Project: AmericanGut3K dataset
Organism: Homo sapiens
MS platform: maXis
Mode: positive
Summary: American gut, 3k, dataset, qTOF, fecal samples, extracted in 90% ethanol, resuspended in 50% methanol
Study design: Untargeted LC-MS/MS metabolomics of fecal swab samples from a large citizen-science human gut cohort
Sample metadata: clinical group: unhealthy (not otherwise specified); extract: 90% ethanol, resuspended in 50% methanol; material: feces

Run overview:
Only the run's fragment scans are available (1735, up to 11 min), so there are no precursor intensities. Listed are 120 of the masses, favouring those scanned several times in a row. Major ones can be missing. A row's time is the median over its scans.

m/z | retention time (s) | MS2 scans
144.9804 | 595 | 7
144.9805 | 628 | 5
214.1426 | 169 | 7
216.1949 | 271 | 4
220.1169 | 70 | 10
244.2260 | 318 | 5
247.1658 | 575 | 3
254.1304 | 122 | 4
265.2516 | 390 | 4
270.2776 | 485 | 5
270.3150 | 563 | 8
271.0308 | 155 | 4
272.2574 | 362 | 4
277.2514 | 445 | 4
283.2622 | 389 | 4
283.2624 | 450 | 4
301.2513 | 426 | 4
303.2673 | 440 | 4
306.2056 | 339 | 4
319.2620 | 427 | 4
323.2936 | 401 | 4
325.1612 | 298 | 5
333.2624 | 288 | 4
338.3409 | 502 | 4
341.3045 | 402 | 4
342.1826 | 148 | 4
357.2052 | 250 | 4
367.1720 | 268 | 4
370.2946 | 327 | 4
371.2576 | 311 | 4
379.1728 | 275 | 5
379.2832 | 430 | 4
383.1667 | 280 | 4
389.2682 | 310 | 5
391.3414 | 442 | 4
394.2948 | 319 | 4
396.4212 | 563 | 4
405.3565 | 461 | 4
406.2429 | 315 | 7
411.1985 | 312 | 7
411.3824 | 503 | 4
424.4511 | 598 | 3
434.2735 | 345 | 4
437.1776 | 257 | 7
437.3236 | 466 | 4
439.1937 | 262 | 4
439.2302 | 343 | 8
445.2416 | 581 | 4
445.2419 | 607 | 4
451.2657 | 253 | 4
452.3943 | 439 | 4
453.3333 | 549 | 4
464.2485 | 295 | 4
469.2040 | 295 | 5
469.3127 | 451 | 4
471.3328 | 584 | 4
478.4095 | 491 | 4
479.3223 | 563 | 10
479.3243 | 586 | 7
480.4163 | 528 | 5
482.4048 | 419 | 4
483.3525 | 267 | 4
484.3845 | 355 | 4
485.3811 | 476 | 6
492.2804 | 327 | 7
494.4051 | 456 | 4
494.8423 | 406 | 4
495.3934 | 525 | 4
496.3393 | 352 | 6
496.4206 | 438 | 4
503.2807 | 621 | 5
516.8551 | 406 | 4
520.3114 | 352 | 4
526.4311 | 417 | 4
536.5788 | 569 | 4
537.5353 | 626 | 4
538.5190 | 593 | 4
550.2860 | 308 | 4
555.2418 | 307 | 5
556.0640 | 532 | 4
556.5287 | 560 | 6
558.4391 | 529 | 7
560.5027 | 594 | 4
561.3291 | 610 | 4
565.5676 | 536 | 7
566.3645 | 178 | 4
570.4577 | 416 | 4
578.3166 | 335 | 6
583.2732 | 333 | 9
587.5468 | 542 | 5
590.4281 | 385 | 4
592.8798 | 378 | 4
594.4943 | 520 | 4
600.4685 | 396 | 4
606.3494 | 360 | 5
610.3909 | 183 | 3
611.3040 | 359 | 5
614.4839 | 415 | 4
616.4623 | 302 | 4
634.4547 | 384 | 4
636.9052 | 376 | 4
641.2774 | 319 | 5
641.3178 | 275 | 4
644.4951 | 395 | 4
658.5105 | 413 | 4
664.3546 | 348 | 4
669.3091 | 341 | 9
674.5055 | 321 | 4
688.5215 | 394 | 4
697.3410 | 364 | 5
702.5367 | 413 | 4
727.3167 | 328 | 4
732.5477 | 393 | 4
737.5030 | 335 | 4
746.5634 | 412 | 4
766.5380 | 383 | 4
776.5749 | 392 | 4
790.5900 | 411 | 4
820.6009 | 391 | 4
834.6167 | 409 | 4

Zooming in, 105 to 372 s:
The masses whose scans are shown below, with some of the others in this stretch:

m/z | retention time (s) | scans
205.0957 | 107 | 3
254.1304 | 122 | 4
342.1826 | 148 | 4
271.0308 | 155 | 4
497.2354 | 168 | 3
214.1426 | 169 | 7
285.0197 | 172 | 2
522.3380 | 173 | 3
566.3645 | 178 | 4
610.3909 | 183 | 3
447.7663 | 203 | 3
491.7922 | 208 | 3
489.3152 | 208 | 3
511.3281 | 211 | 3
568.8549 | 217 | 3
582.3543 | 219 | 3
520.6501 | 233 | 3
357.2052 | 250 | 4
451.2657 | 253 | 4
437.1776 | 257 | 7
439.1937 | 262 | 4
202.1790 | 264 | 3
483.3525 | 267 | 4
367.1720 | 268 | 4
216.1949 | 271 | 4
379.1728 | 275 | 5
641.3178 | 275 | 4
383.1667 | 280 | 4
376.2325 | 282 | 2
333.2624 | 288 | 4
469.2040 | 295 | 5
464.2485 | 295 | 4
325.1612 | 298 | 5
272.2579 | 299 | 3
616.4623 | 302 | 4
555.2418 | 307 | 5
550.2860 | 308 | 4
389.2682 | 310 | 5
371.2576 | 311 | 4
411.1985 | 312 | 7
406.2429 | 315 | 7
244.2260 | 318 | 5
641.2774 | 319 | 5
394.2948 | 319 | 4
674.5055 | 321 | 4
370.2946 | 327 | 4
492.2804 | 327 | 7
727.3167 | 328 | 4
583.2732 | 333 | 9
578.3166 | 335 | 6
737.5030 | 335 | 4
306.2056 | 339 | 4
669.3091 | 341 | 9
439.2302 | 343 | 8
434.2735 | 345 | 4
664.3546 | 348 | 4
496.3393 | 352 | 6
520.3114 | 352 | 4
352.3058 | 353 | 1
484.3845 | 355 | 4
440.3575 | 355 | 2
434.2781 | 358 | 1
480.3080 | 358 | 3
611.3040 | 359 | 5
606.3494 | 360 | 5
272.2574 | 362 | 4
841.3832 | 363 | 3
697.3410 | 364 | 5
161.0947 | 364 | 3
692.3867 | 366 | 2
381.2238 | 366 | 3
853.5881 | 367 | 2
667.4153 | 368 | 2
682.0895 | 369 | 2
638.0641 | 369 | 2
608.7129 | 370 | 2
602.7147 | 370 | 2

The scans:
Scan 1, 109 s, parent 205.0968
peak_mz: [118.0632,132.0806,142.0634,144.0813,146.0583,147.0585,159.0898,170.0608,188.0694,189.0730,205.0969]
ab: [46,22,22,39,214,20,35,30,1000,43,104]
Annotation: Neutral formula C11H12N2O2 ([M+H]+); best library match Tryptophan, SMILES NC(Cc1c[nH]c2ccccc12)C(=O)O. The isomer O=C(O)CNCc1c[nH]c2ccccc12 fits about as well. (Organoheterocyclic compounds / Indoles and derivatives)

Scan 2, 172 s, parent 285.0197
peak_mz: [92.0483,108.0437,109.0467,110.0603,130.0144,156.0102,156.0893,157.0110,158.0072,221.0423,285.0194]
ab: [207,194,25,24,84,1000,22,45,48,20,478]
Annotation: Fragments: 156.0102 C6H6NO2S+, 108.0437 C6H6NO+, 92.0483 C6H6N+. Neutral formula C10H9ClN4O2S ([M+H]+); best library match Sulfachloropyridazine, SMILES Nc1ccc(S(=O)(=O)Nc2ccc(Cl)nn2)cc1. Ambiguous: Sulfaclozine (Nc1ccc(S(=O)(=O)Nc2cncc(Cl)n2)cc1) fits too. Belongs to Benzene and substituted derivatives.

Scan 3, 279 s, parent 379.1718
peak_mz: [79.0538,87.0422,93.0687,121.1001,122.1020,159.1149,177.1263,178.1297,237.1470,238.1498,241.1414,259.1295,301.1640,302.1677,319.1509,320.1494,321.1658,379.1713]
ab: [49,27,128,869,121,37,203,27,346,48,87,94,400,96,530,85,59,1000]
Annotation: Likely formula C18H28O7 ([M+Na]+, ion C18H28NaO7+). Class: Carboxylic acids and derivatives.

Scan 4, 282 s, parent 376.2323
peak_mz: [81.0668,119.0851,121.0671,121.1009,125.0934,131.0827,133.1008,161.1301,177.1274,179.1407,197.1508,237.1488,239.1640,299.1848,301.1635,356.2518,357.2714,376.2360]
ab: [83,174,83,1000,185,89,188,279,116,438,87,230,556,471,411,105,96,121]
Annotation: Fragments: 239.1640 C14H23O3+, 121.1009 C9H13+. Likely formula C18H30O7 ([M+NH4]+, ion C18H34NO7+).

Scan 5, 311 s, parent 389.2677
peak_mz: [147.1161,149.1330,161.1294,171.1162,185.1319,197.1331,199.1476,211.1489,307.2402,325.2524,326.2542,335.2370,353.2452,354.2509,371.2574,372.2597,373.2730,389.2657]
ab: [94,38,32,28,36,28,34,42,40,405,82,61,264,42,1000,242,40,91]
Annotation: Ion formula C24H37O4+; adduct and structure open. Class: Steroids and steroid derivatives.

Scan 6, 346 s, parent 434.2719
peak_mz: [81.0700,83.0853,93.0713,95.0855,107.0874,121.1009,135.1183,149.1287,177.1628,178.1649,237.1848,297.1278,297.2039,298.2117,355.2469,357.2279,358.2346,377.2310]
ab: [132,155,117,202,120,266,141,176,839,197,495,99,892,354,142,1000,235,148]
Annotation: Likely formula C21H36O8 ([M+NH4]+, ion C21H40NO8+). Class: Carboxylic acids and derivatives.
Ranked candidates for C21H36O8 [M+NH4]+:
  [7-acetyloxy-4,4-bis(3-acetyloxypropyl)heptyl] acetate, CC(=O)OCCCC(CCCOC(C)=O)(CCCOC(C)=O)CCCOC(C)=O: 0.07
  [(2S,3S,4R)-2,3,4-triacetyloxytridecyl] acetate, CCCCCCCCCC(OC(C)=O)C(OC(C)=O)C(COC(C)=O)OC(C)=O: 0.05
  none of these: 0.88

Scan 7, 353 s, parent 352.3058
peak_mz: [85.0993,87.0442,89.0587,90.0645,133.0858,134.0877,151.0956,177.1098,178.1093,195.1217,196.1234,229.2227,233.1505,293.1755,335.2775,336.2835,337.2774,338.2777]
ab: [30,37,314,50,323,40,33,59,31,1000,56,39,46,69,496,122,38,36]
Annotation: Assigned product ions: 335.2775 C18H39O5+, 195.1217 C8H19O5+. Likely formula C18H38O5 ([M+NH4]+, ion C18H42NO5+). Class: Organooxygen compounds.
Ranked candidates for C18H38O5 [M+NH4]+:
  2-[2-[2-(2-decoxyethoxy)ethoxy]ethoxy]ethanol, CCCCCCCCCCOCCOCCOCCOCCO: 0.49
  2-[2-[2-[2-(2-methylnonoxy)ethoxy]ethoxy]ethoxy]ethanol, CCCCCCCC(C)COCCOCCOCCOCCO: 0.06
  2-[2-[2-[2-(8-methylnonoxy)ethoxy]ethoxy]ethoxy]ethanol, CC(C)CCCCCCCOCCOCCOCCOCCO: 0.06
  2-[2-[2-[2-(2-propylheptoxy)ethoxy]ethoxy]ethoxy]ethanol, CCCCCC(CCC)COCCOCCOCCOCCO: 0.04
  none of these: 0.35

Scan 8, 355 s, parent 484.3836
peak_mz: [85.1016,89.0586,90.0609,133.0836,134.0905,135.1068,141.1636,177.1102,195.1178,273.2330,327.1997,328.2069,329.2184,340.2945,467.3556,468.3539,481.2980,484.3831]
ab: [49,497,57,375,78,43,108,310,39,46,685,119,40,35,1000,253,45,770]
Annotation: Ion formula C24H54NO8+; adduct and structure open. Class: Organooxygen compounds.

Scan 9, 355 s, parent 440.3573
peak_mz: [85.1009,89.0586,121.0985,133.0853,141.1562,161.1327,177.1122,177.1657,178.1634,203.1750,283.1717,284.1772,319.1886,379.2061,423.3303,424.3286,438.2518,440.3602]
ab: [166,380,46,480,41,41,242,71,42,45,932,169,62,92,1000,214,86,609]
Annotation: Ion formula C22H50NO7+; adduct and structure open. Class: Organooxygen compounds.

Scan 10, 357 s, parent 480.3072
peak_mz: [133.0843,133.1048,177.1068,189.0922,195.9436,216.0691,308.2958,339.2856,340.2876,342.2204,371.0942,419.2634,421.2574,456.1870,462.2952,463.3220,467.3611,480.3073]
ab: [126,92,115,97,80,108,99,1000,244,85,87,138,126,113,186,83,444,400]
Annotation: lysophosphatidylethanolamine; LPE 18:1; C23H46NO7P; [M+H]+.

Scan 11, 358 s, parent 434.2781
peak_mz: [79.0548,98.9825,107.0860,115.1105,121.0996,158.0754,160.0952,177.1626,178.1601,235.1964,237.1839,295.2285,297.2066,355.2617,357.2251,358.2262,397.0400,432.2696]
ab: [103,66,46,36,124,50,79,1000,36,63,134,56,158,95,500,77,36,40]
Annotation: Fragments: 357.2251 C19H33O6+, 297.2066 C17H29O4+, 237.1839 C15H25O2+, 177.1626 C13H21+, 107.0860 C8H11+, 79.0548 C6H7+. Likely formula C21H36O8 ([M+NH4]+, ion C21H40NO8+). Class: Carboxylic acids and derivatives.
Ranked candidates for C21H36O8 [M+NH4]+:
  [7-acetyloxy-4,4-bis(3-acetyloxypropyl)heptyl] acetate, CC(=O)OCCCC(CCCOC(C)=O)(CCCOC(C)=O)CCCOC(C)=O: 0.15
  [(2S,3S,4R)-2,3,4-triacetyloxytridecyl] acetate, CCCCCCCCCC(OC(C)=O)C(OC(C)=O)C(COC(C)=O)OC(C)=O: 0.11
  none of these: 0.74

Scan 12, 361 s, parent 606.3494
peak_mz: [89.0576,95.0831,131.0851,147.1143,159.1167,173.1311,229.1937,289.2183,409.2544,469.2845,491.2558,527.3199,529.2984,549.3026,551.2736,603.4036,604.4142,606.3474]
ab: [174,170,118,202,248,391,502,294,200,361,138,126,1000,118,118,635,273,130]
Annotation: Best ion formula, uncertain: C29H52NO12+. This scan alone may not settle the call.

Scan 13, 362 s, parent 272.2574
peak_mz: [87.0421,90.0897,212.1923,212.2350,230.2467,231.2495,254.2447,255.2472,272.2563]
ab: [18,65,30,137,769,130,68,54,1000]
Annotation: Precursor loses C2H2O to 230.2467, C2H4O2 to 212.2350. Ion formula C16H34NO2+; adduct and structure open. This scan alone may not settle the call.

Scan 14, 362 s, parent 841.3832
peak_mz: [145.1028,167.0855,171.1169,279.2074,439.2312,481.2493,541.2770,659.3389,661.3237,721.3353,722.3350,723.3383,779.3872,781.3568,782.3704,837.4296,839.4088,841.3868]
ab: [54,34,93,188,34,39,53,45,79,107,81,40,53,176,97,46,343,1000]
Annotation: Best ion formula, uncertain: C41H54N8NaO10+. This scan alone may not settle the call.

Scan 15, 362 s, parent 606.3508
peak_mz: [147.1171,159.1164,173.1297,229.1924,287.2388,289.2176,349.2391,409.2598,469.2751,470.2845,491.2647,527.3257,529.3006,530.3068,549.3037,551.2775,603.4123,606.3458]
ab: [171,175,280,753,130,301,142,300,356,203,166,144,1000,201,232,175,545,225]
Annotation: Best ion formula, uncertain: C29H52NO12+. This scan alone may not settle the call.

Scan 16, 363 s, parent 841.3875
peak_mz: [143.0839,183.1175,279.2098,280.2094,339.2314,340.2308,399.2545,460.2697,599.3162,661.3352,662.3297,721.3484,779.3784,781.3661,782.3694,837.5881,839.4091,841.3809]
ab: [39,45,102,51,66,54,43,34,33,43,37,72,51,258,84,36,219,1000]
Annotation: Precursor loses C2H4O2 to 781.3661. Best ion formula, uncertain: C41H54N8NaO10+. This scan alone may not settle the call.

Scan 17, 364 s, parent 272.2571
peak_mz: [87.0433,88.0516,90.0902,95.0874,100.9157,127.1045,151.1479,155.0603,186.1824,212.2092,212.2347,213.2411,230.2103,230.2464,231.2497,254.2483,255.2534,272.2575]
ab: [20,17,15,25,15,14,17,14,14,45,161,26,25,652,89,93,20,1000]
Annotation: Precursor loses C2H2O to 230.2464, C2H4O2 to 212.2347. Ion formula C16H34NO2+; adduct and structure open. This scan alone may not settle the call.

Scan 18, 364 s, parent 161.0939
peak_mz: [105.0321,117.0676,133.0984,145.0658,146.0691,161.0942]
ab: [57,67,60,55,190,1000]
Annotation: Precursor loses CO to 133.0984, C4H8 to 105.0321. Likely formula C9H14O ([M+Na]+, ion C9H14NaO+).
Ranked candidates for C9H14O [M+Na]+:
  Isophorone, CC1=CC(=O)CC(C)(C)C1: 0.37
  CC(=O)C1CC=C(C)CC1: 0.05
  none of these: 0.58

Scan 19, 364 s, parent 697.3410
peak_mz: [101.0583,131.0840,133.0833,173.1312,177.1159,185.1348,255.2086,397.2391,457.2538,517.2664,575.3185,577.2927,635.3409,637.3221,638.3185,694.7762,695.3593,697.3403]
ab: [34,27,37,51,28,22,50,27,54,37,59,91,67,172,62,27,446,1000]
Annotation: Best ion formula, uncertain: C33H54NaO14+. This scan alone may not settle the call.

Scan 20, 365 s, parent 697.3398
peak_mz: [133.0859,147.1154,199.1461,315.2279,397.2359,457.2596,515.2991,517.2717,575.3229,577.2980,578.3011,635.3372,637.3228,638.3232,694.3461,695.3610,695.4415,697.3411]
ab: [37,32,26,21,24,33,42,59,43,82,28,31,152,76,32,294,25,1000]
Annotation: Best ion formula, uncertain: C33H54NaO14+. This scan alone may not settle the call.

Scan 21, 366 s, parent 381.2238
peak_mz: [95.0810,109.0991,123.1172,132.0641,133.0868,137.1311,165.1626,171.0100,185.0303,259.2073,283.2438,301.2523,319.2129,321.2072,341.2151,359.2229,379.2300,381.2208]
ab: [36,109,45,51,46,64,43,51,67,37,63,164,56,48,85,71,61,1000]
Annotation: By mass alone: 123.1172 C9H15+. Formula: undetermined. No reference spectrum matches.

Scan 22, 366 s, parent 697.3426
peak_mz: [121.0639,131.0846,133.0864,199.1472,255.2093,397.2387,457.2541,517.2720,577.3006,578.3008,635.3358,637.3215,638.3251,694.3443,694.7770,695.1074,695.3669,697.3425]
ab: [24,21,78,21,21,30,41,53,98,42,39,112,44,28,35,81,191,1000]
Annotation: Precursor loses C2H4O2 to 637.3215. Best ion formula, uncertain: C33H54NaO14+. This scan alone may not settle the call.

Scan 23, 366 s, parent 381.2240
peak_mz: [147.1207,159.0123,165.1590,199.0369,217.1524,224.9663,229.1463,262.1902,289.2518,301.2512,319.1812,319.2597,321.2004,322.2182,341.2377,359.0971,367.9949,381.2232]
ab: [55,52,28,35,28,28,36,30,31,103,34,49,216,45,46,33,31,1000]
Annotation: Best ion formula, uncertain: C19H34NaO6+.

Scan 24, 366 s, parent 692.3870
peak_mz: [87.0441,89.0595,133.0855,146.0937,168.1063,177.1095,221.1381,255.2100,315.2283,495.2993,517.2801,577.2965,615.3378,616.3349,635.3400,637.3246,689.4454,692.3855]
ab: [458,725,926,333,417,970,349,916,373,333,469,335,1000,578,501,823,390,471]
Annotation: Best ion formula, uncertain: C33H58NO14+.

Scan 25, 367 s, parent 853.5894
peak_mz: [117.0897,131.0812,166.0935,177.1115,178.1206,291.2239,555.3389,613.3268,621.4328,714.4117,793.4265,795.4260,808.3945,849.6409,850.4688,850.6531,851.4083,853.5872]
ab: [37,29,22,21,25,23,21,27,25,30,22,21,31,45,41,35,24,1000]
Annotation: Best ion formula, uncertain: C42H86NaO15+. This ion alone may not settle the call.

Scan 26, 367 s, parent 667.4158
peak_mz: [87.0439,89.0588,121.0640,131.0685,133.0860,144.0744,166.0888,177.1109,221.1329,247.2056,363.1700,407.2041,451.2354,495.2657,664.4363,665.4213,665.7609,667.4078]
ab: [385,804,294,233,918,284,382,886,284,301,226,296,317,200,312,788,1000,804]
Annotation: By mass alone: 133.0860 C6H13O3+, 89.0588 C4H9O2+, 87.0439 C4H7O2+. Formula: undetermined. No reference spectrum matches.

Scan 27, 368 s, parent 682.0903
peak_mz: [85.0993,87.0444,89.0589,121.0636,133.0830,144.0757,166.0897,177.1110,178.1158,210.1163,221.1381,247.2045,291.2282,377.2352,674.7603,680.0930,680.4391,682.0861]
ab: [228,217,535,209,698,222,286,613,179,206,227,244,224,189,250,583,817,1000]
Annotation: By mass alone: 144.0757 C5H10N3O2+, 89.0589 C4H9O2+, 87.0444 C4H7O2+. Formula: undetermined. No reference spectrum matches.

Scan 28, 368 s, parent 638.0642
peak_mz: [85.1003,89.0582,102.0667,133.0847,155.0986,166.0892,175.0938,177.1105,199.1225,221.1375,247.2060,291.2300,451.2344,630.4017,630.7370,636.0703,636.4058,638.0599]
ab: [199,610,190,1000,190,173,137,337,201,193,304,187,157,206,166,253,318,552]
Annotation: By mass alone: 85.1003 C6H13+. Formula: undetermined. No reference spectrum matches.

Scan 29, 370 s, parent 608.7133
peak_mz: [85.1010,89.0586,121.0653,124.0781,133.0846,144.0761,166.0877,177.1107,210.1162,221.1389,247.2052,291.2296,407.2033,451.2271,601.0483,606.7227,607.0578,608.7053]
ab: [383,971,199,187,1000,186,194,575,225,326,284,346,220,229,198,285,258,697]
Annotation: By mass alone: 144.0761 C5H10N3O2+, 121.0653 C8H9O+, 89.0586 C4H9O2+, 85.1010 C6H13+. Formula: undetermined. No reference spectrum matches.

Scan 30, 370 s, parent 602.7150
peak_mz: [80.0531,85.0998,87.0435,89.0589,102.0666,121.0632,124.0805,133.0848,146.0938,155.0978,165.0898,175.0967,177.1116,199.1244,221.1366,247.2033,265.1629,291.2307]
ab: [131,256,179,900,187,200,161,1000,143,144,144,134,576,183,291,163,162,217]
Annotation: By mass alone: 89.0589 C4H9O2+, 87.0435 C4H7O2+. Formula: undetermined. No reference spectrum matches.

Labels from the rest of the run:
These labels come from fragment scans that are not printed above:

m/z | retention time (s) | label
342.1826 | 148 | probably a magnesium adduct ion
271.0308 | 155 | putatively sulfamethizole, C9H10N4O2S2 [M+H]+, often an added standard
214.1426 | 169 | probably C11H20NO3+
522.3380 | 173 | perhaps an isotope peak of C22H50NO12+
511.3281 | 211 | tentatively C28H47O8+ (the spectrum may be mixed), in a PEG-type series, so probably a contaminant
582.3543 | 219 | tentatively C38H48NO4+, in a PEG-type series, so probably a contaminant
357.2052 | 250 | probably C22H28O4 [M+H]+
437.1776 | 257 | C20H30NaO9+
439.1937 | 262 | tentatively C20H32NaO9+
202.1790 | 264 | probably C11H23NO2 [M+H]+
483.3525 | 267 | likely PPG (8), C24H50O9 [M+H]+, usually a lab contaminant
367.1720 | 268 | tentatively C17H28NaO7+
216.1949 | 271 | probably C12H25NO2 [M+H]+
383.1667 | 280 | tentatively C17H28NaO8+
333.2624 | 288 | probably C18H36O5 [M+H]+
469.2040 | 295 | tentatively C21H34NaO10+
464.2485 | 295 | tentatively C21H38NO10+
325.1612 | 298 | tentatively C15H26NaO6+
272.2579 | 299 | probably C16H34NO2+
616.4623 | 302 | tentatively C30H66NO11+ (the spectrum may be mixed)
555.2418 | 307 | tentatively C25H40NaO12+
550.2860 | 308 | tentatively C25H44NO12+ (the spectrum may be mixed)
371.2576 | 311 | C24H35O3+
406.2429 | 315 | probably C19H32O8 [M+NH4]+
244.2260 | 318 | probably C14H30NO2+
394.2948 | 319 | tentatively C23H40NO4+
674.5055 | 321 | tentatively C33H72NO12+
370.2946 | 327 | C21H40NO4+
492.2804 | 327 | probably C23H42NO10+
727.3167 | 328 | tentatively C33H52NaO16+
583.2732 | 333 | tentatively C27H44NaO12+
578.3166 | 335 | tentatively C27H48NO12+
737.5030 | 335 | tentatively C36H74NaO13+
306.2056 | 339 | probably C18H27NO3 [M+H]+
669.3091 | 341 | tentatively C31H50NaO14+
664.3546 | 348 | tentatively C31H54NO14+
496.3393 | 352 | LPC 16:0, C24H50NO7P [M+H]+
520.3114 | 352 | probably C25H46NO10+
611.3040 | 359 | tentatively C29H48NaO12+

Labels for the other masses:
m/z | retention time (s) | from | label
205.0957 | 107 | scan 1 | putatively Tryptophan or an isomer, C11H12N2O2 [M+H]+
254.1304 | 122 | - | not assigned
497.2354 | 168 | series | probably an ethoxylated polymer, in a series with steps of C2H4O
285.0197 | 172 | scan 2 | putatively Sulfachloropyridazine or an isomer, C10H9ClN4O2S [M+H]+, often an added standard
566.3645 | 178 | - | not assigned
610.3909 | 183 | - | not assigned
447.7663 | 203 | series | probably an ethoxylated polymer, in a series with steps of C2H4O
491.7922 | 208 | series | probably an ethoxylated polymer, in a series with steps of C2H4O
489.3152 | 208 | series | probably an ethoxylated polymer, in a series with steps of C2H4O
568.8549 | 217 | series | probably an ethoxylated polymer, in a series with steps of C2H4O
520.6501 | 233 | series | probably an ethoxylated polymer, in a series with steps of C2H4O
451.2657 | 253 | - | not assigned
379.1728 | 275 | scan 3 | probably C18H28O7 [M+Na]+
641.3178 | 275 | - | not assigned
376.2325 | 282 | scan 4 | probably C18H30O7 [M+NH4]+
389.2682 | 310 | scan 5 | C24H37O4+
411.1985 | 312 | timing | probably [M+Na]+ of the molecule that gives 406.2429 (C19H32O8)
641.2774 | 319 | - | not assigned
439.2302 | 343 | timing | probably [M+Na]+ of the molecule that gives 434.2735 (C21H36O8)
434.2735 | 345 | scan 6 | probably C21H36O8 [M+NH4]+
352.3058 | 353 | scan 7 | probably C18H38O5 [M+NH4]+
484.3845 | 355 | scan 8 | C24H54NO8+
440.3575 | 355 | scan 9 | C22H50NO7+
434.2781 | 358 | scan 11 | probably C21H36O8 [M+NH4]+
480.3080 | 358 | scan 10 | LPE 18:1, C23H46NO7P [M+H]+
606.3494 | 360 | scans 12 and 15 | tentatively C29H52NO12+
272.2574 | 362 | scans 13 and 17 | probably C16H34NO2+
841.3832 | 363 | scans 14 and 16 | tentatively C41H54N8NaO10+
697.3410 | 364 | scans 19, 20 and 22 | tentatively C33H54NaO14+
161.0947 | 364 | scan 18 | probably C9H14O [M+Na]+
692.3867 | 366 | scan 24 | tentatively C33H58NO14+
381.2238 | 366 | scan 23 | tentatively C19H34NaO6+
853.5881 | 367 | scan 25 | tentatively C42H86NaO15+
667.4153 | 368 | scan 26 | not assigned
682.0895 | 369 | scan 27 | not assigned
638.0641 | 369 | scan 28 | not assigned
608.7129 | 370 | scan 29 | not assigned
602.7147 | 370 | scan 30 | not assigned

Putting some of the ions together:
- At 315 s, 2 masses probably come from one molecule, C19H32O8: 406.2429 [M+NH4]+ and 411.1985 [M+Na]+.
- At 345 s, 2 masses probably come from one molecule, C21H36O8: 434.2735 [M+NH4]+ and 439.2302 [M+Na]+.